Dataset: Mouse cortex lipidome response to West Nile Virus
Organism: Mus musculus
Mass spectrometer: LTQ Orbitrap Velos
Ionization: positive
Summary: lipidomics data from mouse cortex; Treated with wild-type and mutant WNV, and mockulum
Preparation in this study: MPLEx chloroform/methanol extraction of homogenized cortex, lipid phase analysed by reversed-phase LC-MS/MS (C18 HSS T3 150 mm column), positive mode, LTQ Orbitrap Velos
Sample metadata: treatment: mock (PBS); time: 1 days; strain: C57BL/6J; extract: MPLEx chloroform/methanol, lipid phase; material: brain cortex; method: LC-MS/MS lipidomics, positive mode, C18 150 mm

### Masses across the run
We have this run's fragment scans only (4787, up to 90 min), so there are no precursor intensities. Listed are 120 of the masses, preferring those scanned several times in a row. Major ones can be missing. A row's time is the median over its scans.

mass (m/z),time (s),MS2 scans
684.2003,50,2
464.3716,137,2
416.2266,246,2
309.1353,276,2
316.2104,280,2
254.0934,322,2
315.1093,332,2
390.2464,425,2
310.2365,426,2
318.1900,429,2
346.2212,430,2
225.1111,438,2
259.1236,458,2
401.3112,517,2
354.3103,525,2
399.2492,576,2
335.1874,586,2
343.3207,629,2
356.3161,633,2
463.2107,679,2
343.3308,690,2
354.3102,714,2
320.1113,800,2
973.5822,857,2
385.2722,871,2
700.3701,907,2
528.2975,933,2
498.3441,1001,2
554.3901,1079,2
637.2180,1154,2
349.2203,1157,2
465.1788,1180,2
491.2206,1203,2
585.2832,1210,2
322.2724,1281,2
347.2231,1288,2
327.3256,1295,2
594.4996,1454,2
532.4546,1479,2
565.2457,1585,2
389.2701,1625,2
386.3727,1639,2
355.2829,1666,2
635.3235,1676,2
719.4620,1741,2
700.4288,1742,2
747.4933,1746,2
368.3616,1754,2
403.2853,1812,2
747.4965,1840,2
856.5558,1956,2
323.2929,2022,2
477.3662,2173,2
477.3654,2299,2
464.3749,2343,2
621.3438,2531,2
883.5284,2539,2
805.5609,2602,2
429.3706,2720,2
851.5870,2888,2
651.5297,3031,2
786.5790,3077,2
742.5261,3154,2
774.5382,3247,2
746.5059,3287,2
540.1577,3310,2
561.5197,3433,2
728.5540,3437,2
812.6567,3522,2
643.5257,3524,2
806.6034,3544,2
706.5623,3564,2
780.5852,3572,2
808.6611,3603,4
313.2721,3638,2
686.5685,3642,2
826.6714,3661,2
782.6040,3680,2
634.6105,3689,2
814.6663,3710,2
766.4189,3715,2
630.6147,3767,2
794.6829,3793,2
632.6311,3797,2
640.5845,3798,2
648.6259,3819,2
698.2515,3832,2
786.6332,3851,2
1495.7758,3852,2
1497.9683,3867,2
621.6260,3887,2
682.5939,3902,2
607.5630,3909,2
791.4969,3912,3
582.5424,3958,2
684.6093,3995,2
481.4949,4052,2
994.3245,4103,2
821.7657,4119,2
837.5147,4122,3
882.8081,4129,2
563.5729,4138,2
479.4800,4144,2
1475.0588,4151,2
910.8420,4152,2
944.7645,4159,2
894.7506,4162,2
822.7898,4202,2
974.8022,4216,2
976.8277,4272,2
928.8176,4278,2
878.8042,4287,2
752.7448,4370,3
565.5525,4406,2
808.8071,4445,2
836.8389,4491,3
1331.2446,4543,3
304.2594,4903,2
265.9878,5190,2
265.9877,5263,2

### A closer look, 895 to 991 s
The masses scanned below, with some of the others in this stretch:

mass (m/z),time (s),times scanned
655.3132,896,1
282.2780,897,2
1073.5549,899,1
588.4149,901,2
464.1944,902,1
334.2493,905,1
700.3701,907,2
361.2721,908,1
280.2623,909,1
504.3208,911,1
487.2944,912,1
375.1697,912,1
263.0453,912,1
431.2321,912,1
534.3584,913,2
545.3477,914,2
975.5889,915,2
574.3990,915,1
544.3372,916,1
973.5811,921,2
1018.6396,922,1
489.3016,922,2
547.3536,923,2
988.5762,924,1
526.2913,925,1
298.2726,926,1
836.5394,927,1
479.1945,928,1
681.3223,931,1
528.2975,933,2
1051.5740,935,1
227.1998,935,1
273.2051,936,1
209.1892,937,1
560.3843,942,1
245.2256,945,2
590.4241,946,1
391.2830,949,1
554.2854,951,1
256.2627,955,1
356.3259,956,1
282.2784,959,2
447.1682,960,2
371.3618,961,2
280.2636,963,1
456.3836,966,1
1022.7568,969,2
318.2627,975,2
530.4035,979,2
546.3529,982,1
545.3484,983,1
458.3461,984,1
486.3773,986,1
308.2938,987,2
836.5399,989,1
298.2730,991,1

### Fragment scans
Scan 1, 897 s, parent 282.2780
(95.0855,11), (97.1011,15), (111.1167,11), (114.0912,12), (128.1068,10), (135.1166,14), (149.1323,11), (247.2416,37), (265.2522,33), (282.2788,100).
A weak lead: FA 18:1 amide, C18H35NO, [M+H]+.
Annotated peaks: m/z 95.0855 C7H11+; m/z 97.1011 C7H13+; m/z 111.1167 C8H15+; m/z 114.0912 C6H12NO+; m/z 128.1068 C7H14NO+; m/z 135.1166 C10H15+; m/z 149.1323 C11H17+; m/z 247.2416 C18H31+; m/z 265.2522 C18H33O+; m/z 282.2788 C18H36NO+ (precursor)

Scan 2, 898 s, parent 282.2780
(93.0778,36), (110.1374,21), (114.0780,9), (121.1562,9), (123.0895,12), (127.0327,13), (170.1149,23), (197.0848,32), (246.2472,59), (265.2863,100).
Tentative composition C18H36NO+. Some main peaks are unassigned, so the spectrum may be mixed.

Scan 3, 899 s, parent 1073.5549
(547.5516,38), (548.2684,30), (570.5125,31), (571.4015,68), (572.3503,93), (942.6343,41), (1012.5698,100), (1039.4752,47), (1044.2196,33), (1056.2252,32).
The ion is C54H88N2NaO14P2+. This ion alone may not settle the call. Some main peaks are unassigned, so the spectrum may be mixed.

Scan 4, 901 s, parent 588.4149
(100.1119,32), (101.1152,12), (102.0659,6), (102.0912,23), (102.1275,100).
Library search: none. No confident formula. Small ions: 102.1275 C6H16N+, 102.0659 C3H8N3O+, 100.1119 C6H14N+.

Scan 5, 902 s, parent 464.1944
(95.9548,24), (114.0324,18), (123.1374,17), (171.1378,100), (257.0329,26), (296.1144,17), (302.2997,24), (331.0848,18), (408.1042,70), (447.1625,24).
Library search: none. No confident formula. Small ions: 171.1378 C10H19O2+.

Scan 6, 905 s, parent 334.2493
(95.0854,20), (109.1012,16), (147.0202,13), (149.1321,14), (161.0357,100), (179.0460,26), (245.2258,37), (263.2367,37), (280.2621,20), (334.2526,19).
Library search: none. No confident formula. Small ions: 149.1321 C11H17+, 109.1012 C8H13+, 95.0854 C7H11+.

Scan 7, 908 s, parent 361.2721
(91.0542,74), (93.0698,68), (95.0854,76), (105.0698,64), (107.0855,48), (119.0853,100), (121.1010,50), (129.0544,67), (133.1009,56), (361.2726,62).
The ion is C23H37O3+.
Annotated peaks: m/z 91.0542 C7H7+; m/z 93.0698 C7H9+; m/z 95.0854 C7H11+; m/z 105.0698 C8H9+; m/z 107.0855 C8H11+; m/z 119.0853 C9H11+; m/z 121.1010 C9H13+; m/z 129.0544 C6H9O3+; m/z 133.1009 C10H13+; m/z 361.2726 C23H37O3+ (precursor)

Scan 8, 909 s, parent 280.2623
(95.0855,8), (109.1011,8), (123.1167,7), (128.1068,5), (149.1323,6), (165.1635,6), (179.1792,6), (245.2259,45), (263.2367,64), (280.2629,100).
The ion is C18H34NO+.
Annotated peaks: m/z 95.0855 C7H11+; m/z 109.1011 C8H13+; m/z 123.1167 C9H15+; m/z 128.1068 C7H14NO+; m/z 149.1323 C11H17+; m/z 165.1635 C12H21+; m/z 179.1792 C13H23+; m/z 245.2259 C18H29+; m/z 263.2367 C18H31O+; m/z 280.2629 C18H34NO+ (precursor)

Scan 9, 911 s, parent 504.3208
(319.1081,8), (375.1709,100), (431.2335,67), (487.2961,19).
Likely formula C29H43O4P ([M+NH4]+, ion C29H47NO4P+).
Annotated peaks: m/z 319.1081 C17H20O4P+; m/z 375.1709 C21H28O4P+; m/z 431.2335 C25H36O4P+; m/z 487.2961 C29H44O4P+
Chance of each structure for C29H43O4P [M+NH4]+: CC(C)(C)c1cc2c(c(C(C)(C)C)c1)OP(=O)(O)Oc1c(cc(C(C)(C)C)cc1C(C)(C)C)C2, p=37%; none of these, p=63%

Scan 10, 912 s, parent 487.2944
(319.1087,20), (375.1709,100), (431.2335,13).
Appears at about the same time as scan 9, and together they fit one molecule, C29H43O4P, as [M+NH4]+ there and [M+H]+ here. Tentatively CC(C)(C)c1cc2c(c(C(C)(C)C)c1)OP(=O)(O)Oc1c(cc(C(C)(C)C)cc1C(C)(C)C)C2 (C29H43O4P, [M+H]+). Class: Organic phosphoric acids and derivatives.
Annotated peaks: m/z 319.1087 C17H20O4P+; m/z 375.1709 C21H28O4P+; m/z 431.2335 C25H36O4P+
Chance of each structure for C29H43O4P [M+H]+: CC(C)(C)c1cc2c(c(C(C)(C)C)c1)OP(=O)(O)Oc1c(cc(C(C)(C)C)cc1C(C)(C)C)C2, p=54%; CC(C)(C)c1ccc2c(C(C)(C)C)c1Cc1c(C(C)(C)C)ccc(c1C(C)(C)C)OP(=O)(O)O2, p=4%; COP1(=O)Oc2c(cc(C(C)(C)C)cc2C(C)(C)C)-c2cc(C(C)(C)C)cc(C(C)(C)C)c2O1, p=4%; CC(C)(C)c1cc2c(c(C(C)(C)C)c1)Cc1c(cc(C(C)(C)C)cc1C(C)(C)C)OP(=O)(O)O2, p=4%; none of these, p=34%

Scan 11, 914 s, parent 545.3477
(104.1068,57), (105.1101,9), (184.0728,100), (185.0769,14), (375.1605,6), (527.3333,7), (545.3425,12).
Tentative composition C31H50N2O4P+. This ion alone may not settle the call.
Annotated peaks: m/z 104.1068 C5H14NO+; m/z 184.0728 C5H15NO4P+

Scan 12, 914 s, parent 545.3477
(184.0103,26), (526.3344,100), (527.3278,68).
Tentative composition C31H50N2O4P+. This ion alone may not settle the call.

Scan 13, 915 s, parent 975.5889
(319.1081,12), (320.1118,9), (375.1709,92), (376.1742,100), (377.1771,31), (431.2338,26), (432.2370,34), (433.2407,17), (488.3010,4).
Tentative composition C58H87O8P2+. The selected precursor is its M+2 isotope peak.

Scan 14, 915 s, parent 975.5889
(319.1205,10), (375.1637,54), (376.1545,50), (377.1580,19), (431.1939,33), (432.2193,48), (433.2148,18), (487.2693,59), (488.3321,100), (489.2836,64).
Tentative composition C58H87O8P2+. The selected precursor is its M+2 isotope peak.

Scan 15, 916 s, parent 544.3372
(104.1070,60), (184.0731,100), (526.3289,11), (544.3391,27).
LPC 20:4, C28H50NO7P, [M+H]+; lysophosphatidylcholine by its class-specific fragments.
Annotated peaks: m/z 104.1070 C5H14NO+; m/z 184.0731 C5H15NO4P+; m/z 526.3289 C28H49NO6P+; m/z 544.3391 C28H51NO7P+ (precursor)

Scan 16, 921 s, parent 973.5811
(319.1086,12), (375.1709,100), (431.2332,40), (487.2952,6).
Tentative composition C58H87O8P2+.
Annotated peaks: m/z 319.1086 C17H20O4P+

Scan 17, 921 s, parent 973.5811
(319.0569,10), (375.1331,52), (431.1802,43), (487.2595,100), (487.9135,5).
Tentative composition C58H87O8P2+. This scan alone may not settle the call.

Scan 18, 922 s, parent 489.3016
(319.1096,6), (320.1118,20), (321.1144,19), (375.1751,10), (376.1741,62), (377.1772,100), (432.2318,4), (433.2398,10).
Tentative composition C29H44O4P+. The selected precursor is its M+2 isotope peak.

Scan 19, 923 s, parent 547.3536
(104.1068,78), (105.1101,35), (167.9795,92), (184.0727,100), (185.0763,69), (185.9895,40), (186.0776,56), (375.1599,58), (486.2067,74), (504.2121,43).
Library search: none. No confident formula. Small ions: 104.1068 C5H14NO+. Possible markers: 104.1068 (choline).

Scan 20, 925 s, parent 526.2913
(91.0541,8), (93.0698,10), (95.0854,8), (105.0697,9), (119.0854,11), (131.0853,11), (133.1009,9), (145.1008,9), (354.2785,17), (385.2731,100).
lysophosphatidylethanolamine; LPE 22:6; C27H44NO7P; [M+H]+.
Annotated peaks: m/z 91.0541 C7H7+; m/z 93.0698 C7H9+; m/z 95.0854 C7H11+; m/z 105.0697 C8H9+; m/z 119.0854 C9H11+; m/z 131.0853 C10H11+; m/z 133.1009 C10H13+; m/z 145.1008 C11H13+; m/z 354.2785 C24H36NO+; m/z 385.2731 C25H37O3+

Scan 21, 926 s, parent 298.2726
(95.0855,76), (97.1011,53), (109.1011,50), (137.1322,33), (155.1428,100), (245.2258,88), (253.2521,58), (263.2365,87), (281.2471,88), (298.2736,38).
The ion is C18H36NO2+. Class: Fatty Acyls.
Annotated peaks: m/z 95.0855 C7H11+; m/z 97.1011 C7H13+; m/z 109.1011 C8H13+; m/z 137.1322 C10H17+; m/z 155.1428 C10H19O+; m/z 245.2258 C18H29+; m/z 253.2521 C17H33O+; m/z 263.2365 C18H31O+; m/z 281.2471 C18H33O2+; m/z 298.2736 C18H36NO2+ (precursor)

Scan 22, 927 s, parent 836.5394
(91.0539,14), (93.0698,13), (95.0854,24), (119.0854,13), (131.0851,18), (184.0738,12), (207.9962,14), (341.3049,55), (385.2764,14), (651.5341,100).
phosphatidylserine; PS 40:6; C46H78NO10P; [M+H]+.
Annotated peaks: m/z 91.0539 C7H7+; m/z 93.0698 C7H9+; m/z 95.0854 C7H11+; m/z 119.0854 C9H11+; m/z 131.0851 C10H11+; m/z 341.3049 C21H41O3+; m/z 385.2764 C28H35N+•

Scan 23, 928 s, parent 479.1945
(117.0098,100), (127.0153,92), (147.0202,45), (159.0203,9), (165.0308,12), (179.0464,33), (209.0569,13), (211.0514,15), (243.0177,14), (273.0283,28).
Likely formula C21H36O8P2 ([M+H]+, ion C21H37O8P2+).
Annotated peaks: m/z 127.0153 C2H8O4P+; m/z 147.0202 C5H8O3P+; m/z 159.0203 C6H8O3P+; m/z 165.0308 C5H10O4P+; m/z 179.0464 C6H12O4P+; m/z 209.0569 C7H14O5P+; m/z 211.0514 C10H12O3P+; m/z 243.0177 C6H13O6P2+; m/z 273.0283 C7H15O7P2+
Chance of each structure for C21H36O8P2 [M+H]+: COP(=O)(OC)OCC1(CO)COP(Oc2ccc(C(C)(C)C)cc2C(C)(C)C)OC1 (in silico), p=13%; none of these, p=87%

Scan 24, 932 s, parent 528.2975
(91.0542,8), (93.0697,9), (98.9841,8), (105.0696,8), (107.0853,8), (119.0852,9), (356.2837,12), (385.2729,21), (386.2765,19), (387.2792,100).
Tentative composition C27H45NO7P+. The selected precursor is its M+2 isotope peak.

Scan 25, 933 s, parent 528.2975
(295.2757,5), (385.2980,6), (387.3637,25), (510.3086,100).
Tentative composition C27H45NO7P+. The selected precursor is its M+2 isotope peak.

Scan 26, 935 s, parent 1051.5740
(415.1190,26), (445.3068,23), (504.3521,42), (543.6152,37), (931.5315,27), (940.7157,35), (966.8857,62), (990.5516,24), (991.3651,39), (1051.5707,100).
Tentative composition C54H89N2O14P2+. This ion alone may not settle the call. Some main peaks are unassigned, so the spectrum may be mixed.

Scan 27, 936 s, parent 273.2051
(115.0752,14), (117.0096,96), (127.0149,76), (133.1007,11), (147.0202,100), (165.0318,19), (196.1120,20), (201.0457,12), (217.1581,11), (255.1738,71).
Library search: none. No confident formula.

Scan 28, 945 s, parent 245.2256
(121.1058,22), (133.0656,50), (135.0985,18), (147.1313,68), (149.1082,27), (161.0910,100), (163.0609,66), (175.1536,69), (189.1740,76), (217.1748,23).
The ion is C18H29+. This scan alone may not settle the call. Some main peaks are unassigned, so the spectrum may be mixed.

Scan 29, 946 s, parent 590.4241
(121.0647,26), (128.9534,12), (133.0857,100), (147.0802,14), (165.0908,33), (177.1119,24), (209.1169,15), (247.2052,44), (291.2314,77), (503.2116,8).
[M+NH4]+ of C31H56O9; a weak lead is CCCCCCCCCc1ccc(OCCOCCOCCOCCOCCOCCOCCOCCO)cc1 or something close to it.
Annotated peaks: m/z 121.0647 C8H9O+; m/z 147.0802 C10H11O+; m/z 165.0908 C10H13O2+; m/z 209.1169 C12H17O3+; m/z 247.2052 C17H27O+; m/z 291.2314 C19H31O2+
Chance of each structure for C31H56O9 [M+NH4]+: CCCCCCCCCc1ccc(OCCOCCOCCOCCOCCOCCOCCOCCO)cc1, p=32%; CCCCCCC(C)(C)c1ccc(OCCOCCOCCOCCOCCOCCOCCOCCO)cc1, p=6%; CCC(C)CCC(CC)c1ccc(OCCOCCOCCOCCOCCOCCOCCOCCO)cc1, p=4%; CCCCC(CCCC)c1ccc(OCCOCCOCCOCCOCCOCCOCCOCCO)cc1, p=4%; CCCCCC(C)(CC)c1ccc(OCCOCCOCCOCCOCCOCCOCCOCCO)cc1, p=3%; none of these, p=51%

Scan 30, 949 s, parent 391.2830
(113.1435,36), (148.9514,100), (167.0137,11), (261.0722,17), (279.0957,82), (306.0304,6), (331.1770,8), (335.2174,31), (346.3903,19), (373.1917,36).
Tentative composition C24H39O4+. This scan alone may not settle the call. Some main peaks are unassigned, so the spectrum may be mixed.

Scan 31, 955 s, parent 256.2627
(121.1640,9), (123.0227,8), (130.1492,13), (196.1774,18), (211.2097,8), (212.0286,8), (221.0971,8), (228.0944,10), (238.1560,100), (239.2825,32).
Tentative composition C16H34NO+. This scan alone may not settle the call. Some main peaks are unassigned, so the spectrum may be mixed.

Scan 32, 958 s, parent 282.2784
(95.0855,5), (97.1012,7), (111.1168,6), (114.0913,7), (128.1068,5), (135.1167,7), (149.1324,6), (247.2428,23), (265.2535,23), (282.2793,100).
A weak lead: FA 18:1 amide, C18H35NO, [M+H]+.
Annotated peaks: m/z 95.0855 C7H11+; m/z 97.1012 C7H13+; m/z 111.1168 C8H15+; m/z 114.0913 C6H12NO+; m/z 128.1068 C7H14NO+; m/z 135.1167 C10H15+; m/z 149.1324 C11H17+; m/z 247.2428 C18H31+; m/z 265.2535 C18H33O+; m/z 282.2793 C18H36NO+ (precursor)

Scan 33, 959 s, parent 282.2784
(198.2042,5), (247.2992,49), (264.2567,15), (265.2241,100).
Tentative composition C18H36NO+. Some main peaks are unassigned, so the spectrum may be mixed.

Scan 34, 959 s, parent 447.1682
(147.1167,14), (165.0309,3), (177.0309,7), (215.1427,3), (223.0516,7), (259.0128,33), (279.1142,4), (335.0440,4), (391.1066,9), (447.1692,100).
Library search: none. Formula candidates: C20H33O7P2+, score 0.18. Precursor loses C4H8 to 391.1066. Small ions: 147.1167 C11H15+.

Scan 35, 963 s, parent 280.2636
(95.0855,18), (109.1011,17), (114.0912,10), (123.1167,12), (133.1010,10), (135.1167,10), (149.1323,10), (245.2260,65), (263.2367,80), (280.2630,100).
A weak lead: FA 18:2 amide, C18H33NO, [M+H]+.
Annotated peaks: m/z 95.0855 C7H11+; m/z 109.1011 C8H13+; m/z 114.0912 C6H12NO+; m/z 123.1167 C9H15+; m/z 133.1010 C10H13+; m/z 135.1167 C10H15+; m/z 149.1323 C11H17+; m/z 245.2260 C18H29+; m/z 263.2367 C18H31O+; m/z 280.2630 C18H34NO+ (precursor)

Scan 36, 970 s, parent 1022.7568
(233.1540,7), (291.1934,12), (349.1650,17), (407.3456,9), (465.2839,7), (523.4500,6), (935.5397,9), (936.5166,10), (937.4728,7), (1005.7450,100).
Tentative composition C51H108NO18+. This scan alone may not settle the call.

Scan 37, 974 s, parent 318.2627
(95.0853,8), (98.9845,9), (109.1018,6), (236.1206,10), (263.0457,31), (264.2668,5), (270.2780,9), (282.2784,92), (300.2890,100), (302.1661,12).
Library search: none. No confident formula. Small ions: 109.1018 C8H13+, 95.0853 C7H11+.

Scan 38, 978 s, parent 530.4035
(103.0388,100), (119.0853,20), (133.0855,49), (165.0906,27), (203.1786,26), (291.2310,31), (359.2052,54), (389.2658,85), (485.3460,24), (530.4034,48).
Likely formula C29H52O7 ([M+NH4]+, ion C29H56NO7+).
Annotated peaks: m/z 103.0388 C4H7O3+; m/z 119.0853 C9H11+; m/z 165.0906 C10H13O2+; m/z 203.1786 C15H23+; m/z 291.2310 C19H31O2+; m/z 359.2052 C18H31O7+; m/z 485.3460 C27H49O7+; m/z 530.4034 C29H56NO7+ (precursor)
Chance of each structure for C29H52O7 [M+NH4]+: CCCCCCCCCc1ccc(OCCOCCOCCOCCOCCOCCOCC)cc1, p=7%; CCCCCCCCCCCc1ccc(OCCOCCOCCOCCOCCOCCO)cc1 (in silico), p=3%; CC(C)OCCOCCOCCOCCOCCOCCOc1ccc(C(C)(C)CC(C)(C)C)cc1 (in silico), p=3%; none of these, p=87%

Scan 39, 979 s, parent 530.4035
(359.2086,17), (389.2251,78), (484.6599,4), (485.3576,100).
Tentative composition C29H56NO7+. This scan alone may not settle the call. Some main peaks are unassigned, so the spectrum may be mixed.

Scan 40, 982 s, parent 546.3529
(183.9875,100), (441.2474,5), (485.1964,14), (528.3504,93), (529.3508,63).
The ion is C28H53NO7P+. This scan alone may not settle the call.

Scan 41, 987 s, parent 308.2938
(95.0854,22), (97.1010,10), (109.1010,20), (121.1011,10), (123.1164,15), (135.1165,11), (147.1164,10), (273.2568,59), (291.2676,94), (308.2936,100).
Likely the lipid FA 20:2 amide (C20H37NO, [M+H]+).
Annotated peaks: m/z 95.0854 C7H11+; m/z 97.1010 C7H13+; m/z 109.1010 C8H13+; m/z 121.1011 C9H13+; m/z 123.1164 C9H15+; m/z 135.1165 C10H15+; m/z 147.1164 C11H15+; m/z 273.2568 C20H33+; m/z 291.2676 C20H35O+; m/z 308.2936 C20H38NO+ (precursor)

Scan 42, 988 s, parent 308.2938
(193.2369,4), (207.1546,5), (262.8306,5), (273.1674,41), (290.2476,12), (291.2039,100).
The ion is C20H38NO+. This scan alone may not settle the call. Some main peaks are unassigned, so the spectrum may be mixed.

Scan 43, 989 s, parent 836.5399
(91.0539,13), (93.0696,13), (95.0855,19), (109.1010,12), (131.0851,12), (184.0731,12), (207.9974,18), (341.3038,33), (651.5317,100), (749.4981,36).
phosphatidylserine; PS 40:6; C46H78NO10P; [M+H]+.
Annotated peaks: m/z 91.0539 C7H7+; m/z 93.0696 C7H9+; m/z 95.0855 C7H11+; m/z 109.1010 C8H13+; m/z 131.0851 C10H11+; m/z 341.3038 C21H41O3+

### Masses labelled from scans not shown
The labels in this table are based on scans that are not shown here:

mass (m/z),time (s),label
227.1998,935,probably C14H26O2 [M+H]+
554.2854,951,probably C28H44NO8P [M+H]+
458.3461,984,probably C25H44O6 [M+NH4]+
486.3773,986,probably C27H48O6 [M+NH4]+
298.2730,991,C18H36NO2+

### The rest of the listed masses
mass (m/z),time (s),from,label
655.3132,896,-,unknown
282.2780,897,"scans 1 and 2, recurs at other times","tentatively FA 18:1 amide, C18H35NO [M+H]+, usually a lab contaminant (perhaps background, or a peak's tail)"
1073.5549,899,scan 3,probably C54H88N2NaO14P2+ (the spectrum may be mixed)
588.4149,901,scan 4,unknown
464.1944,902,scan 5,unknown
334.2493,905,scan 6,unknown
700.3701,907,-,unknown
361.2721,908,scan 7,C23H37O3+
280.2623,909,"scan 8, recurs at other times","C18H34NO+ (perhaps background, or a peak's tail)"
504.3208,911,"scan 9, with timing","probably [M+NH4]+ of the molecule that gives 487.2944 (C29H43O4P), usually a lab contaminant"
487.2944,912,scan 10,"tentatively CC(C)(C)c1cc2c(c(C(C)(C)C)c1)OP(=O)(O)Oc1c(cc(C(C)(C)C)cc1C(C)(C)C)C2, C29H43O4P [M+H]+, usually a lab contaminant"
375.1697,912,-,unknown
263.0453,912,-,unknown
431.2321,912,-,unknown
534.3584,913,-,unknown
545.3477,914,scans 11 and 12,tentatively C31H50N2O4P+
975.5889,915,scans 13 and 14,perhaps an isotope peak of C58H87O8P2+
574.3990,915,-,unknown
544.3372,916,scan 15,"LPC 20:4, C28H50NO7P [M+H]+"
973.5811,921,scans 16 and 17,tentatively C58H87O8P2+
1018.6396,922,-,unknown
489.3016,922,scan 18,perhaps an isotope peak of C29H44O4P+
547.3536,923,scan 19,unknown
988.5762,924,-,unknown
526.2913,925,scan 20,"LPE 22:6, C27H44NO7P [M+H]+"
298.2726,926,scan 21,C18H36NO2+
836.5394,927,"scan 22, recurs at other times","PS 40:6, C46H78NO10P [M+H]+ (perhaps background, or a peak's tail)"
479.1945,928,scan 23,probably C21H36O8P2 [M+H]+
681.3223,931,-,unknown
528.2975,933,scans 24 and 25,perhaps an isotope peak of C27H45NO7P+
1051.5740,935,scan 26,tentatively C54H89N2O14P2+ (the spectrum may be mixed)
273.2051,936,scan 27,unknown
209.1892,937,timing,probably [M+H-H2O]+ of the molecule that gives 227.1998 (C14H26O2)
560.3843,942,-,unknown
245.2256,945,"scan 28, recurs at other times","probably C18H29+ (the spectrum may be mixed) (perhaps background, or a peak's tail)"
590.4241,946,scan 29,"tentatively CCCCCCCCCc1ccc(OCCOCCOCCOCCOCCOCCOCCOCCO)cc1 or an isomer, C31H56O9 [M+NH4]+, usually a lab contaminant"
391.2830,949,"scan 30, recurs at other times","tentatively C24H39O4+ (the spectrum may be mixed) (perhaps background, or a peak's tail)"
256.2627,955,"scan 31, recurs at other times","tentatively C16H34NO+ (the spectrum may be mixed) (perhaps background, or a peak's tail)"
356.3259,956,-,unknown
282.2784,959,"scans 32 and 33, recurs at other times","tentatively FA 18:1 amide, C18H35NO [M+H]+, usually a lab contaminant (perhaps background, or a peak's tail)"
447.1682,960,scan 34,unknown
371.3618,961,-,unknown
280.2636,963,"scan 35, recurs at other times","tentatively FA 18:2 amide, C18H33NO [M+H]+ (perhaps background, or a peak's tail)"
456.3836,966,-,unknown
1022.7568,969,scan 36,tentatively C51H108NO18+
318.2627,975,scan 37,unknown
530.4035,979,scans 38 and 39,probably C29H52O7 [M+NH4]+
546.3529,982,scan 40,probably C28H53NO7P+
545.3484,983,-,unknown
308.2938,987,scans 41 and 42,"likely FA 20:2 amide, C20H37NO [M+H]+"
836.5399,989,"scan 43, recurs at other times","PS 40:6, C46H78NO10P [M+H]+ (perhaps background, or a peak's tail)"

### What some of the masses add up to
- At 912 s, 2 masses probably come from one molecule, tentatively CC(C)(C)c1cc2c(c(C(C)(C)C)c1)OP(=O)(O)Oc1c(cc(C(C)(C)C)cc1C(C)(C)C)C2 (C29H43O4P), usually a lab contaminant: 487.2944 [M+H]+ and 504.3208 [M+NH4]+.
- At 935 s, 2 masses probably come from one molecule, C14H26O2: 227.1998 [M+H]+ and 209.1892 [M+H-H2O]+.